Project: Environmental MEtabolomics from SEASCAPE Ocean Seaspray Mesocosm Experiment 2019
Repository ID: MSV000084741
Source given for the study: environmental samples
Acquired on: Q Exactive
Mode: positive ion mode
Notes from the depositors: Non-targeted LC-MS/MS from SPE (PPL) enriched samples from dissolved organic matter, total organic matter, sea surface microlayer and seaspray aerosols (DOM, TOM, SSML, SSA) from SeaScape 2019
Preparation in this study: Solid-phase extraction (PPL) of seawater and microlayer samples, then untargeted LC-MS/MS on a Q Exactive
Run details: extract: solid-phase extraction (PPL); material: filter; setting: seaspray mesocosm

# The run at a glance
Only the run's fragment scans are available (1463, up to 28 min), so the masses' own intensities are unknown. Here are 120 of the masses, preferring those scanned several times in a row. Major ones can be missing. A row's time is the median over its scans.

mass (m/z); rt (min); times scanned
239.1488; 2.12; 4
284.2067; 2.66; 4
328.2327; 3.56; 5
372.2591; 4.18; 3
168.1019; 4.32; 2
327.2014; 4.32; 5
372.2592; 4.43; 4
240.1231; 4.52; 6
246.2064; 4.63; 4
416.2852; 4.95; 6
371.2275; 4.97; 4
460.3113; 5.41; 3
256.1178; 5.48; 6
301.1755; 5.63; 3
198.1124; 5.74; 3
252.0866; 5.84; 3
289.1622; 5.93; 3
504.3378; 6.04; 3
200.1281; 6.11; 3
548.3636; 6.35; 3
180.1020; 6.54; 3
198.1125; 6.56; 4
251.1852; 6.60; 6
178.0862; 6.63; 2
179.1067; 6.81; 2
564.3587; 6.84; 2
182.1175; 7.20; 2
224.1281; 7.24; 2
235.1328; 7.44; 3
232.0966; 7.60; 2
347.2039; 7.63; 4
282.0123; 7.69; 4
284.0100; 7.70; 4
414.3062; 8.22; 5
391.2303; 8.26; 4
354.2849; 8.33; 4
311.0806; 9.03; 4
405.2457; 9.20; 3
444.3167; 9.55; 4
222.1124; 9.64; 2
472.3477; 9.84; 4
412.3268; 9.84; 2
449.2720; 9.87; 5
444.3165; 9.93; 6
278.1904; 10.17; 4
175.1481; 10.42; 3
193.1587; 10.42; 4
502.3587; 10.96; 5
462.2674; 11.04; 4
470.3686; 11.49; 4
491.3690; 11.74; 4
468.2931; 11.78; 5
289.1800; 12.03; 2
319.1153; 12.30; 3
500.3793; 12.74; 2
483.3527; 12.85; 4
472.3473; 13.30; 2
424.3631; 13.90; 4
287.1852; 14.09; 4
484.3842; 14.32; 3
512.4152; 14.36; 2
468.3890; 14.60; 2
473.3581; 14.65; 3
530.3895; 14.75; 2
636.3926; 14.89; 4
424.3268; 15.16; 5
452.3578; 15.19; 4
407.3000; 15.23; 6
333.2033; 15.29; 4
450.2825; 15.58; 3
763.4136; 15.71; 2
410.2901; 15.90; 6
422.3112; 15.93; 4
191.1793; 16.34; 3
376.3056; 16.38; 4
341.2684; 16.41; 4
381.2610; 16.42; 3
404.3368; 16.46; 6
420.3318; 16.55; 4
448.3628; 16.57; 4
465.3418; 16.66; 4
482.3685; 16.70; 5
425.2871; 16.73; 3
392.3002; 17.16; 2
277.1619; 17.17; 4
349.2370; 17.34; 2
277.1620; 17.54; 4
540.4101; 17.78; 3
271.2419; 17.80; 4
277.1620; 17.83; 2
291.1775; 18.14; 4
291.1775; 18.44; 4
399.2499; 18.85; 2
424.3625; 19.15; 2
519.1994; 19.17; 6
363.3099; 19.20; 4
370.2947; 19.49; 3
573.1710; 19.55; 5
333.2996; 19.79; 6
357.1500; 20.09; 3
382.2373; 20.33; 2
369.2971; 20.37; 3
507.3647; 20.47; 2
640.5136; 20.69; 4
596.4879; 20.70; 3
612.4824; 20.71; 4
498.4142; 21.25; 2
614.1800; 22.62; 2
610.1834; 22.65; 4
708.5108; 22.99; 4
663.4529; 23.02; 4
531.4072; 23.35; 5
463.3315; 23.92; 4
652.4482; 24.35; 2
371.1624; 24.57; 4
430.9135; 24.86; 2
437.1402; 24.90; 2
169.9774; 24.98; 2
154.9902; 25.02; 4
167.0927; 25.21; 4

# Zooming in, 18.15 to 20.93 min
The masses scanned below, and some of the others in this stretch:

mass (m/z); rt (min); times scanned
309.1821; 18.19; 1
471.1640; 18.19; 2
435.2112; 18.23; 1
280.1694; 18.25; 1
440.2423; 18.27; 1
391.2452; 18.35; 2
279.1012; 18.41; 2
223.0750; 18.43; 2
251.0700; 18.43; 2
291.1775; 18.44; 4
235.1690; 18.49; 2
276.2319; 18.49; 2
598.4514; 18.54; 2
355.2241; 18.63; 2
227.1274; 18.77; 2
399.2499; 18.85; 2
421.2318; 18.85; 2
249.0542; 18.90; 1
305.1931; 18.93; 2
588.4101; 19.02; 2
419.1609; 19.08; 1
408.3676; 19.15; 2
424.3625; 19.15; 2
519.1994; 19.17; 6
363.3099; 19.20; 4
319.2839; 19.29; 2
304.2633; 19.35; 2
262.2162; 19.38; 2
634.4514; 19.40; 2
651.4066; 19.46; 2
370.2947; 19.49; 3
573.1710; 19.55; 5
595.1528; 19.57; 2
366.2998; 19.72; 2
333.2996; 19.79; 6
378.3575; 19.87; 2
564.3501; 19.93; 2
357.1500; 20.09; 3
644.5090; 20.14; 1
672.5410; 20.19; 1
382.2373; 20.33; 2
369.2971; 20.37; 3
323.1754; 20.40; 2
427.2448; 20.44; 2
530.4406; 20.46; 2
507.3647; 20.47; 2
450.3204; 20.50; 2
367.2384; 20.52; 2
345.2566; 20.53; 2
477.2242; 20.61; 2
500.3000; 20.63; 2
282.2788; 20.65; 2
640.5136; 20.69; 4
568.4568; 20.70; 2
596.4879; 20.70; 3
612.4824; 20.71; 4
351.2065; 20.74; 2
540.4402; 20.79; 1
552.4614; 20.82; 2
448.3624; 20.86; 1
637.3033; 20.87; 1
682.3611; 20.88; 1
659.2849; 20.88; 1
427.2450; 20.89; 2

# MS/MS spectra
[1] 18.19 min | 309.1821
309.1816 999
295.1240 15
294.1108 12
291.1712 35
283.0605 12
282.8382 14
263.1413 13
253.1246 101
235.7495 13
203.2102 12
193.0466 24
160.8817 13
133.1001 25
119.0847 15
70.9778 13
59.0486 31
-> The ion is C19H26NaO2+. This ion alone may not settle the call.

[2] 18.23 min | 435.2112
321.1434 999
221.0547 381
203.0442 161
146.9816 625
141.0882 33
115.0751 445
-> Likely formula C18H37O8P ([M+Na]+, ion C18H37NaO8P+). Estimated probability 0.98.
Fragment ions:
- m/z 321.1434 C12H27NaO6P+
- m/z 221.0547 C6H15NaO5P+
- m/z 203.0442 C6H13NaO4P+
- m/z 146.9816 C2H5NaO4P+
- m/z 115.0751 C6H11O2+
Chance of each structure for C18H37O8P [M+Na]+:
- bis(2-butoxyethyl) 2-(4-oxobutoxy)ethyl phosphate, CCCCOCCOP(=O)(OCCOCCCC)OCCOCCCC=O, p=0.11
- CCCCOCCOP(=O)(OCCOCCCC)OCCOC(=O)CCC (in silico), p=0.08
- CCCCOCCOP(=O)(OCCOCCCC)OCCOC(=O)C(C)C (in silico), p=0.03
- something else, p=0.78

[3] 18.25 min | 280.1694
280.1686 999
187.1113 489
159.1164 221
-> The ion is C19H22NO+. Estimated probability 0.98.
Fragment ions:
- m/z 280.1686 C19H22NO+ precursor
- m/z 187.1113 C13H15O+ (C6H7N lost)
- m/z 159.1164 C12H15+

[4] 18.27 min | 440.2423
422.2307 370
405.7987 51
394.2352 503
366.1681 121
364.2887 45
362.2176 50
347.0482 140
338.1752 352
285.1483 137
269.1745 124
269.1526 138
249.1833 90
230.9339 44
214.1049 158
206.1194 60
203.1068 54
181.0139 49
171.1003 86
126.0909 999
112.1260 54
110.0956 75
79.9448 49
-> The ion is C26H34NO5+. Estimated probability 0.99.
Fragment ions:
- m/z 422.2307 C26H32NO4+ (H2O lost)
- m/z 338.1752 C21H24NO3+
- m/z 285.1483 C18H21O3+
- m/z 269.1745 C15H25O4+
- m/z 269.1526 C18H21O2+
- m/z 203.1068 C13H15O2+
- m/z 126.0909 C7H12NO+
- m/z 110.0956 C7H12N+

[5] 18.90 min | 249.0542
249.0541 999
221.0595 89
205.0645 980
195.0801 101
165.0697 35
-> Tentative composition C16H9O3+. Estimated probability 0.86.
Fragment ions:
- m/z 249.0541 C16H9O3+ precursor
- m/z 221.0595 C15H9O2+ (CO lost)
- m/z 205.0645 C15H9O+ (CO2 lost)
Chance of each structure:
- naphtho[2,3-g][1]benzofuran-2,3-dione, O=C1Oc2c(ccc3cc4ccccc4cc23)C1=O as [M+H]+, p=0.28
- phenaleno[1,2-b]pyran-7,10-dione, O=C1c2ccc(=O)oc2-c2cccc3cccc1c23 as [M+H]+, p=0.08
- phenanthro[9,10-b]furan-2,3-dione, O=C1Oc2c(c3ccccc3c3ccccc23)C1=O as [M+H]+, p=0.08
- Phenanthrene-4,5-dicarboxylate, O=C(O)c1cccc2ccc3cccc(C(=O)O)c3c12 as [M+H-H2O]+, p=0.08
- something else, p=0.48

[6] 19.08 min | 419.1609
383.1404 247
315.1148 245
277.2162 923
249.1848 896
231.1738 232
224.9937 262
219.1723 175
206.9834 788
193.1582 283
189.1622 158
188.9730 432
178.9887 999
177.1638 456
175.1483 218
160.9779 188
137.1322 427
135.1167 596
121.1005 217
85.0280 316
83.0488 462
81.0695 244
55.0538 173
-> Neutral losses: 2 H2O to 383.1404. Fragments with one fitting formula: 137.1322 C10H17+, 135.1167 C10H15+, 121.1005 C9H13+, 85.0280 C4H5O2+, 83.0488 C5H7O+, 81.0695 C6H9+, 55.0538 C4H7+.

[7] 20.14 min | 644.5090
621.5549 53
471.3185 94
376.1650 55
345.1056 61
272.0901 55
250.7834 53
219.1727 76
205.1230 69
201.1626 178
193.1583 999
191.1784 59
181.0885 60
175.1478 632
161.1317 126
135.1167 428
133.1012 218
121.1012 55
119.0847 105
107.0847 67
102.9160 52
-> Tentative composition C36H70NO8+. Estimated probability 0.61.
Fragment ions:
- m/z 205.1230 C13H17O2+
- m/z 201.1626 C15H21+
- m/z 193.1583 C13H21O+
- m/z 191.1784 C14H23+
- m/z 175.1478 C13H19+
- m/z 161.1317 C12H17+
- m/z 135.1167 C10H15+
- m/z 133.1012 C10H13+
- m/z 121.1012 C9H13+
- m/z 119.0847 C9H11+
- m/z 107.0847 C8H11+

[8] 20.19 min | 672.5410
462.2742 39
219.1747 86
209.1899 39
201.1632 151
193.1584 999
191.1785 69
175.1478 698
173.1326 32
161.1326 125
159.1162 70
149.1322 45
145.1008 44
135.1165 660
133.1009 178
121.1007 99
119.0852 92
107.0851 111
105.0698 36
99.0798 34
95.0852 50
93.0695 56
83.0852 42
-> Formula candidates: C38H74NO8+, score 0.87. If right, neutral C38H73NO8, [M+H]+. Assuming C38H74NO8+: assigned product ions: 219.1747 C15H23O+, 201.1632 C15H21+, 193.1584 C13H21O+, 191.1785 C14H23+, 175.1478 C13H19+, 161.1326 C12H17+, 159.1162 C12H15+, 149.1322 C11H17+, 145.1008 C11H13+, 135.1165 C10H15+, 133.1009 C10H13+, 121.1007 C9H13+, 119.0852 C9H11+, 107.0851 C8H11+, 95.0852 C7H11+, 93.0695 C7H9+, 83.0852 C6H11+.

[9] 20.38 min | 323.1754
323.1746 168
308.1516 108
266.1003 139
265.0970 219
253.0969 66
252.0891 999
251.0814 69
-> [M+H]+ of C20H22N2O2; a weak lead is 1-(methylamino)-4-(pentylamino)anthracene-9,10-dione, CCCCCNc1ccc(NC)c2c1C(=O)c1ccccc1C2=O or something close to it. Estimated probability 0.52.
Fragment ions:
- m/z 323.1746 C20H23N2O2+ precursor
- m/z 308.1516 C19H20N2O2+•
- m/z 265.0970 C16H13N2O2+ (C4H10 lost)
- m/z 253.0969 C15H13N2O2+ (C5H10 lost)
- m/z 252.0891 C15H12N2O2+•
- m/z 251.0814 C15H11N2O2+ (C5H12 lost)
Chance of each structure for C20H22N2O2 [M+H]+:
- 1-(methylamino)-4-(pentylamino)anthracene-9,10-dione, CCCCCNc1ccc(NC)c2c1C(=O)c1ccccc1C2=O, p=0.13
- something else, p=0.87

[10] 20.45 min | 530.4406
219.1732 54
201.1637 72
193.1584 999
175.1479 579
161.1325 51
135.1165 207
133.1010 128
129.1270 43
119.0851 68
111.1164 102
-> Tentative composition C30H60NO6+. Estimated probability 0.51.
Fragment ions:
- m/z 219.1732 C15H23O+
- m/z 201.1637 C15H21+
- m/z 193.1584 C13H21O+
- m/z 175.1479 C13H19+
- m/z 161.1325 C12H17+
- m/z 135.1165 C10H15+
- m/z 133.1010 C10H13+
- m/z 129.1270 C8H17O+
- m/z 119.0851 C9H11+
- m/z 111.1164 C8H15+

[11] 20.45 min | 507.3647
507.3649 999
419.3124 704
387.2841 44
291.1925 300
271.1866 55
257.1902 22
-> Not annotated.

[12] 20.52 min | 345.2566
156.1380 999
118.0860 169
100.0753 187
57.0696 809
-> Formula candidates: C18H37N2O2S+, score 0.26. Fragments with one fitting formula: 156.1380 C9H18NO+, 118.0860 C5H12NO2+, 100.0753 C5H10NO+, 57.0696 C4H9+.

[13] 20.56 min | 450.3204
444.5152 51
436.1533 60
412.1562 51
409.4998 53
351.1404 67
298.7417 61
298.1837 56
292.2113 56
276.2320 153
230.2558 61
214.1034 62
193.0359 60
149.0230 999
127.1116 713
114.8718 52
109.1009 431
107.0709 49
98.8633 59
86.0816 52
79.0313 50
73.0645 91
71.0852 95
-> Tentative composition C26H44NO5+. Estimated probability 0.82.
Fragment ions:
- m/z 292.2113 C14H30NO5+
- m/z 276.2320 C18H30NO+
- m/z 149.0230 C8H5O3+
- m/z 127.1116 C8H15O+
- m/z 109.1009 C8H13+
- m/z 107.0709 C4H11O3+
- m/z 73.0645 C4H9O+
- m/z 71.0852 C5H11+

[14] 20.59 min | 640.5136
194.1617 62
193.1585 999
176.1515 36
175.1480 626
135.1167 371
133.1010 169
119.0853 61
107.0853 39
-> Formula candidates: C37H70NO7+, score 0.77. Assuming C37H70NO7+: fragments: 193.1585 C13H21O+, 175.1480 C13H19+, 135.1167 C10H15+, 133.1010 C10H13+, 119.0853 C9H11+.

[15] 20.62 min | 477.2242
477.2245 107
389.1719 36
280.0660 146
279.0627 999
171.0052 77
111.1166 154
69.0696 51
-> [M+Na]+ of C27H34O6; a weak lead is CC(C)C(=O)OCC(C)(C)C(OC(=O)c1ccccc1C(=O)OCc1ccccc1)C(C)C or something close to it. Estimated probability 0.56. Class: Benzene and substituted derivatives.
Fragment ions:
- m/z 477.2245 C27H34NaO6+ precursor
- m/z 279.0627 C15H12NaO4+
- m/z 111.1166 C8H15+
- m/z 69.0696 C5H9+

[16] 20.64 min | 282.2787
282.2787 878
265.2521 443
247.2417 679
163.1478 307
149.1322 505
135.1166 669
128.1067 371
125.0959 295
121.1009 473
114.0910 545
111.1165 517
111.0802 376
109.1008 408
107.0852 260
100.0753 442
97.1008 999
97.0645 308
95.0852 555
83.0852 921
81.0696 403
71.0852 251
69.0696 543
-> A weak lead: FA 18:1 amide, C18H35NO, [M+H]+. Estimated probability 0.52.
Fragment ions:
- m/z 282.2787 C18H36NO+ precursor
- m/z 265.2521 C18H33O+ (NH3 lost)
- m/z 247.2417 C18H31+ (H2O + NH3 lost)
- m/z 149.1322 C11H17+
- m/z 135.1166 C10H15+
- m/z 128.1067 C7H14NO+
- m/z 125.0959 C8H13O+
- m/z 121.1009 C9H13+
- m/z 114.0910 C6H12NO+
- m/z 111.1165 C8H15+
- m/z 111.0802 C7H11O+
- m/z 109.1008 C8H13+
- m/z 107.0852 C8H11+
- m/z 100.0753 C5H10NO+
- m/z 97.1008 C7H13+
- m/z 97.0645 C6H9O+
- m/z 95.0852 C7H11+
- m/z 83.0852 C6H11+
- m/z 81.0696 C6H9+
- m/z 71.0852 C5H11+
- m/z 69.0696 C5H9+

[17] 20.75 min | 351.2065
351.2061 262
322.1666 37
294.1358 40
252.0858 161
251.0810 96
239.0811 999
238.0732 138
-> Likely 1,4-Bis(butylamino)anthracene-9,10-dione, CCCCNc1ccc(NCCCC)c2c1C(=O)c1ccccc1C2=O or a close isomer (C22H26N2O2, [M+H]+). Estimated probability 0.82.
Fragment ions:
- m/z 351.2061 C22H27N2O2+ precursor
- m/z 251.0810 C15H11N2O2+
- m/z 239.0811 C14H11N2O2+
- m/z 238.0732 C14H10N2O2+•
Chance of each structure for C22H26N2O2 [M+H]+:
- 1,4-Bis(butylamino)anthracene-9,10-dione, CCCCNc1ccc(NCCCC)c2c1C(=O)c1ccccc1C2=O, p=0.17
- 1-amino-4-(octylamino)anthracene-9,10-dione, CCCCCCCCNc1ccc(N)c2c1C(=O)c1ccccc1C2=O, p=0.16
- something else, p=0.67

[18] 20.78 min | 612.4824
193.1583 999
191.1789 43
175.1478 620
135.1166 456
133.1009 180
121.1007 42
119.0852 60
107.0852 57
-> Tentative composition C35H66NO7+. Estimated probability 0.51.
Fragment ions:
- m/z 193.1583 C13H21O+
- m/z 191.1789 C14H23+
- m/z 175.1478 C13H19+
- m/z 135.1166 C10H15+
- m/z 133.1009 C10H13+
- m/z 121.1007 C9H13+
- m/z 119.0852 C9H11+
- m/z 107.0852 C8H11+

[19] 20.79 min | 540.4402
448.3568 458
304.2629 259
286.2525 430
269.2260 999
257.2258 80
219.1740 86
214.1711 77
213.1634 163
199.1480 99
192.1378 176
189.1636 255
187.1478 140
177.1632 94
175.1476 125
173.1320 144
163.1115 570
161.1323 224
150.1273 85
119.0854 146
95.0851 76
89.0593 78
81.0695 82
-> Formula candidates: C35H58NO3+, score 0.82. Assuming C35H58NO3+: fragments: 304.2629 C20H34NO+, 286.2525 C20H32N+, 269.2260 C20H29+, 257.2258 C19H29+, 219.1740 C15H23O+, 213.1634 C16H21+, 199.1480 C15H19+, 192.1378 C12H18NO+, 189.1636 C14H21+, 187.1478 C14H19+, 177.1632 C13H21+, 175.1476 C13H19+, 173.1320 C13H17+, 163.1115 C11H15O+, 161.1323 C12H17+, 150.1273 C10H16N+, 119.0854 C9H11+, 95.0851 C7H11+, 81.0695 C6H9+.

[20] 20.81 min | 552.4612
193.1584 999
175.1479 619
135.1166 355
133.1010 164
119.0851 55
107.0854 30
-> Likely formula C33H58O5 ([M+NH4]+, ion C33H62NO5+). Estimated probability 0.77.
Fragment ions:
- m/z 193.1584 C13H21O+
- m/z 175.1479 C13H19+
- m/z 135.1166 C10H15+
- m/z 133.1010 C10H13+
- m/z 119.0851 C9H11+

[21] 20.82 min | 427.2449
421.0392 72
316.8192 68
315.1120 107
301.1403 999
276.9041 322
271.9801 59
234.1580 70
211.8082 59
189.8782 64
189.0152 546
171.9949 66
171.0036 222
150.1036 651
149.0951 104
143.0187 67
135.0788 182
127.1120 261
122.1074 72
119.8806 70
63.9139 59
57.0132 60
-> Likely formula C24H36O5 ([M+Na]+, ion C24H36NaO5+). A better scan would help confirm this. Estimated probability 0.81.
Fragment ions:
- m/z 301.1403 C16H22NaO4+
- m/z 189.0152 C8H6NaO4+
- m/z 150.1036 C10H14O+•
- m/z 149.0951 C10H13O+
- m/z 135.0788 C7H12NaO+
- m/z 127.1120 C8H15O+
Chance of each structure for C24H36O5 [M+Na]+:
- 2-O-octanoyl 1-O-octyl benzene-1,2-dicarboxylate, CCCCCCCCOC(=O)c1ccccc1C(=O)OC(=O)CCCCCCC, p=0.09
- CCCCC(CC)COC(=O)c1ccccc1C(=O)OCC(CC)CCC(C)=O (in silico), p=0.05
- something else, p=0.86

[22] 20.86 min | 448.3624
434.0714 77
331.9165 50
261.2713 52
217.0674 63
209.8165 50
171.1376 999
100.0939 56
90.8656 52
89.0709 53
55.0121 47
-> Tentative composition C24H50NO6+. Estimated probability 0.66.
Fragment ions:
- m/z 171.1376 C10H19O2+

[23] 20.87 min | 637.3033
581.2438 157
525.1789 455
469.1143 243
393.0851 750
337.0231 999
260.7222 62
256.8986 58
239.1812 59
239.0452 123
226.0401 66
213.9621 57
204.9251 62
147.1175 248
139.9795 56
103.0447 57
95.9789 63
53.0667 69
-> Tentatively CC(C)(C)c1ccc(OP2(=O)OCC3(CO2)COP(=O)(Oc2ccc(C(C)(C)C)cc2C(C)(C)C)OC3)c(C(C)(C)C)c1 (C33H50O8P2, [M+H]+). Estimated probability 0.61.
Fragment ions:
- m/z 581.2438 C29H43O8P2+ (C4H8 lost)
- m/z 525.1789 C25H35O8P2+
- m/z 393.0851 C15H23O8P2+
- m/z 337.0231 C11H15O8P2+
- m/z 147.1175 C11H15+
Chance of each structure for C33H50O8P2 [M+H]+:
- CC(C)(C)c1ccc(OP2(=O)OCC3(CO2)COP(=O)(Oc2ccc(C(C)(C)C)cc2C(C)(C)C)OC3)c(C(C)(C)C)c1, p=0.61
- something else, p=0.39

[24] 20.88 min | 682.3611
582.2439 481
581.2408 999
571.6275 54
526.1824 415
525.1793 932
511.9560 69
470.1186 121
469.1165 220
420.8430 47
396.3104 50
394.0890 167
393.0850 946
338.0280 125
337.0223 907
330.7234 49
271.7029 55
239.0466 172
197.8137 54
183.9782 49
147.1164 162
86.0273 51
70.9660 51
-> Formula candidates: C35H56NO10S+, score 0.15. Fragments with one fitting formula: 147.1164 C11H15+.

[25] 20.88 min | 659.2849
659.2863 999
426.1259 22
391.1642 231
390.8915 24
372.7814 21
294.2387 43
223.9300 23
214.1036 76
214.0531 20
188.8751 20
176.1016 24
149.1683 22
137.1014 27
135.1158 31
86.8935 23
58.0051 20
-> Elutes with scan 23, and together they fit one molecule, C33H50O8P2, as [M+H]+ there and [M+Na]+ here. Tentatively CC(C)(C)c1ccc(OP2(=O)OCC3(CO2)COP(=O)(Oc2ccc(C(C)(C)C)cc2C(C)(C)C)OC3)c(C(C)(C)C)c1 (C33H50O8P2, [M+Na]+). This ion alone may not settle the call. Estimated probability 0.58.
Fragment ions:
- m/z 659.2863 C33H50NaO8P2+ precursor
- m/z 135.1158 C10H15+

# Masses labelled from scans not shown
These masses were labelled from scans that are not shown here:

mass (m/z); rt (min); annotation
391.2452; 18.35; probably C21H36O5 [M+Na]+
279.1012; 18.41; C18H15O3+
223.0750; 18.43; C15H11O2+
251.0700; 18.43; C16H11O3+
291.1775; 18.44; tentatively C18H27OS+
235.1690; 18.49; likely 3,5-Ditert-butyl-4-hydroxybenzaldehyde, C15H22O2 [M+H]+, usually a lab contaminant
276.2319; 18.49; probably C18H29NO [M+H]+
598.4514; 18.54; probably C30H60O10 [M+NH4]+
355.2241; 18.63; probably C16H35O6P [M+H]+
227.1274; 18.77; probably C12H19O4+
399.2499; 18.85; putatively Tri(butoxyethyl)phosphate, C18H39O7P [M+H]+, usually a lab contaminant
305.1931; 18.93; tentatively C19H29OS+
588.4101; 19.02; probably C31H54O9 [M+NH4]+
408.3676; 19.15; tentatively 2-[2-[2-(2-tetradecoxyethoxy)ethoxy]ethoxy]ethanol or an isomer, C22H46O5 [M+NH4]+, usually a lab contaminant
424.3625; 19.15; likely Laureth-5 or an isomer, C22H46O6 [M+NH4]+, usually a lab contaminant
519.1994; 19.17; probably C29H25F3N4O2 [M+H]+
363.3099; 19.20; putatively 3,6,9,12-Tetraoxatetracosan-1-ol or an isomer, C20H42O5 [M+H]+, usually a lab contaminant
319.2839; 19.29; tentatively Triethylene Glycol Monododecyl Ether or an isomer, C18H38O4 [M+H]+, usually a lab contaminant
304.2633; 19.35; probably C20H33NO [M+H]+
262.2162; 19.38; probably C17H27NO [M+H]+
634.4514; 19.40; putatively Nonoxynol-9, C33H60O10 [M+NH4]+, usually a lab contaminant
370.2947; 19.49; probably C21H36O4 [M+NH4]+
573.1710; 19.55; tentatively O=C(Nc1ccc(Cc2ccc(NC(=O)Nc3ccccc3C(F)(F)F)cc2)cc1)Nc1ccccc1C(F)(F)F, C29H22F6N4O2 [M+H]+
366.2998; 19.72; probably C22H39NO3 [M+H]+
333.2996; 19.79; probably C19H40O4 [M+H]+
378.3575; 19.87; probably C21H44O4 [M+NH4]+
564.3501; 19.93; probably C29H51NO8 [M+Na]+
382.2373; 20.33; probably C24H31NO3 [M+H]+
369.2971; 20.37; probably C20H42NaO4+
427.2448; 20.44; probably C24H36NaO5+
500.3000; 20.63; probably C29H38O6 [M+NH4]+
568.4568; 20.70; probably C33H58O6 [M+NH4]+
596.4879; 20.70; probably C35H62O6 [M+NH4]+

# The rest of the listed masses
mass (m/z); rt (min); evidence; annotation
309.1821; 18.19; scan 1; probably C19H26NaO2+
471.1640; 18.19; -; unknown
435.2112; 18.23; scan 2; probably C18H37O8P [M+Na]+
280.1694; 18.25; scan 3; C19H22NO+
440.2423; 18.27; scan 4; C26H34NO5+
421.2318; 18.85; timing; probably [M+Na]+ of the molecule that gives 399.2499 (putatively Tri(butoxyethyl)phosphate), usually a lab contaminant
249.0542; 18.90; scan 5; tentatively C16H9O3+
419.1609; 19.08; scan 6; unknown
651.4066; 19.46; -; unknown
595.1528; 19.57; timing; probably [M+Na]+ of the molecule that gives 573.1710 (C29H22F6N4O2)
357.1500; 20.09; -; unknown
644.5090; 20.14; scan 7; tentatively C36H70NO8+
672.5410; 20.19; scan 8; unknown
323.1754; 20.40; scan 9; tentatively 1-(methylamino)-4-(pentylamino)anthracene-9,10-dione or an isomer, C20H22N2O2 [M+H]+
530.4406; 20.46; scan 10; tentatively C30H60NO6+
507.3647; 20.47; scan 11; unknown
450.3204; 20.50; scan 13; tentatively C26H44NO5+
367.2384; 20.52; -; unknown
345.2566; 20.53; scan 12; unknown
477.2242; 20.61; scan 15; tentatively CC(C)C(=O)OCC(C)(C)C(OC(=O)c1ccccc1C(=O)OCc1ccccc1)C(C)C or an isomer, C27H34O6 [M+Na]+, usually a lab contaminant
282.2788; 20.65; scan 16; tentatively FA 18:1 amide, C18H35NO [M+H]+, usually a lab contaminant
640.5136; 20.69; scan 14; unknown
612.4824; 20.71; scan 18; tentatively C35H66NO7+
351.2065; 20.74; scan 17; likely 1,4-Bis(butylamino)anthracene-9,10-dione or an isomer, C22H26N2O2 [M+H]+, usually a lab contaminant
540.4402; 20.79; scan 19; unknown
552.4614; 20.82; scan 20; probably C33H58O5 [M+NH4]+
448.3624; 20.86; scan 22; tentatively C24H50NO6+
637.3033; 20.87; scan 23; tentatively CC(C)(C)c1ccc(OP2(=O)OCC3(CO2)COP(=O)(Oc2ccc(C(C)(C)C)cc2C(C)(C)C)OC3)c(C(C)(C)C)c1, C33H50O8P2 [M+H]+, usually a lab contaminant
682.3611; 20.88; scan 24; unknown
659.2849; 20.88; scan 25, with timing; probably [M+Na]+ of the molecule that gives 637.3033 (C33H50O8P2), usually a lab contaminant
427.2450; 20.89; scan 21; probably C24H36O5 [M+Na]+

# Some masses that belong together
- At 18.85 min, 2 masses probably come from one molecule, putatively Tri(butoxyethyl)phosphate (C18H39O7P), usually a lab contaminant: 399.2499 [M+H]+ and 421.2318 [M+Na]+.
- At 19.55 min, 2 masses probably come from one molecule, tentatively O=C(Nc1ccc(Cc2ccc(NC(=O)Nc3ccccc3C(F)(F)F)cc2)cc1)Nc1ccccc1C(F)(F)F (C29H22F6N4O2): 573.1710 [M+H]+ and 595.1528 [M+Na]+.
- At 20.87 min, 2 masses probably come from one molecule, tentatively CC(C)(C)c1ccc(OP2(=O)OCC3(CO2)COP(=O)(Oc2ccc(C(C)(C)C)cc2C(C)(C)C)OC3)c(C(C)(C)C)c1 (C33H50O8P2), usually a lab contaminant: 637.3033 [M+H]+ and 659.2849 [M+Na]+.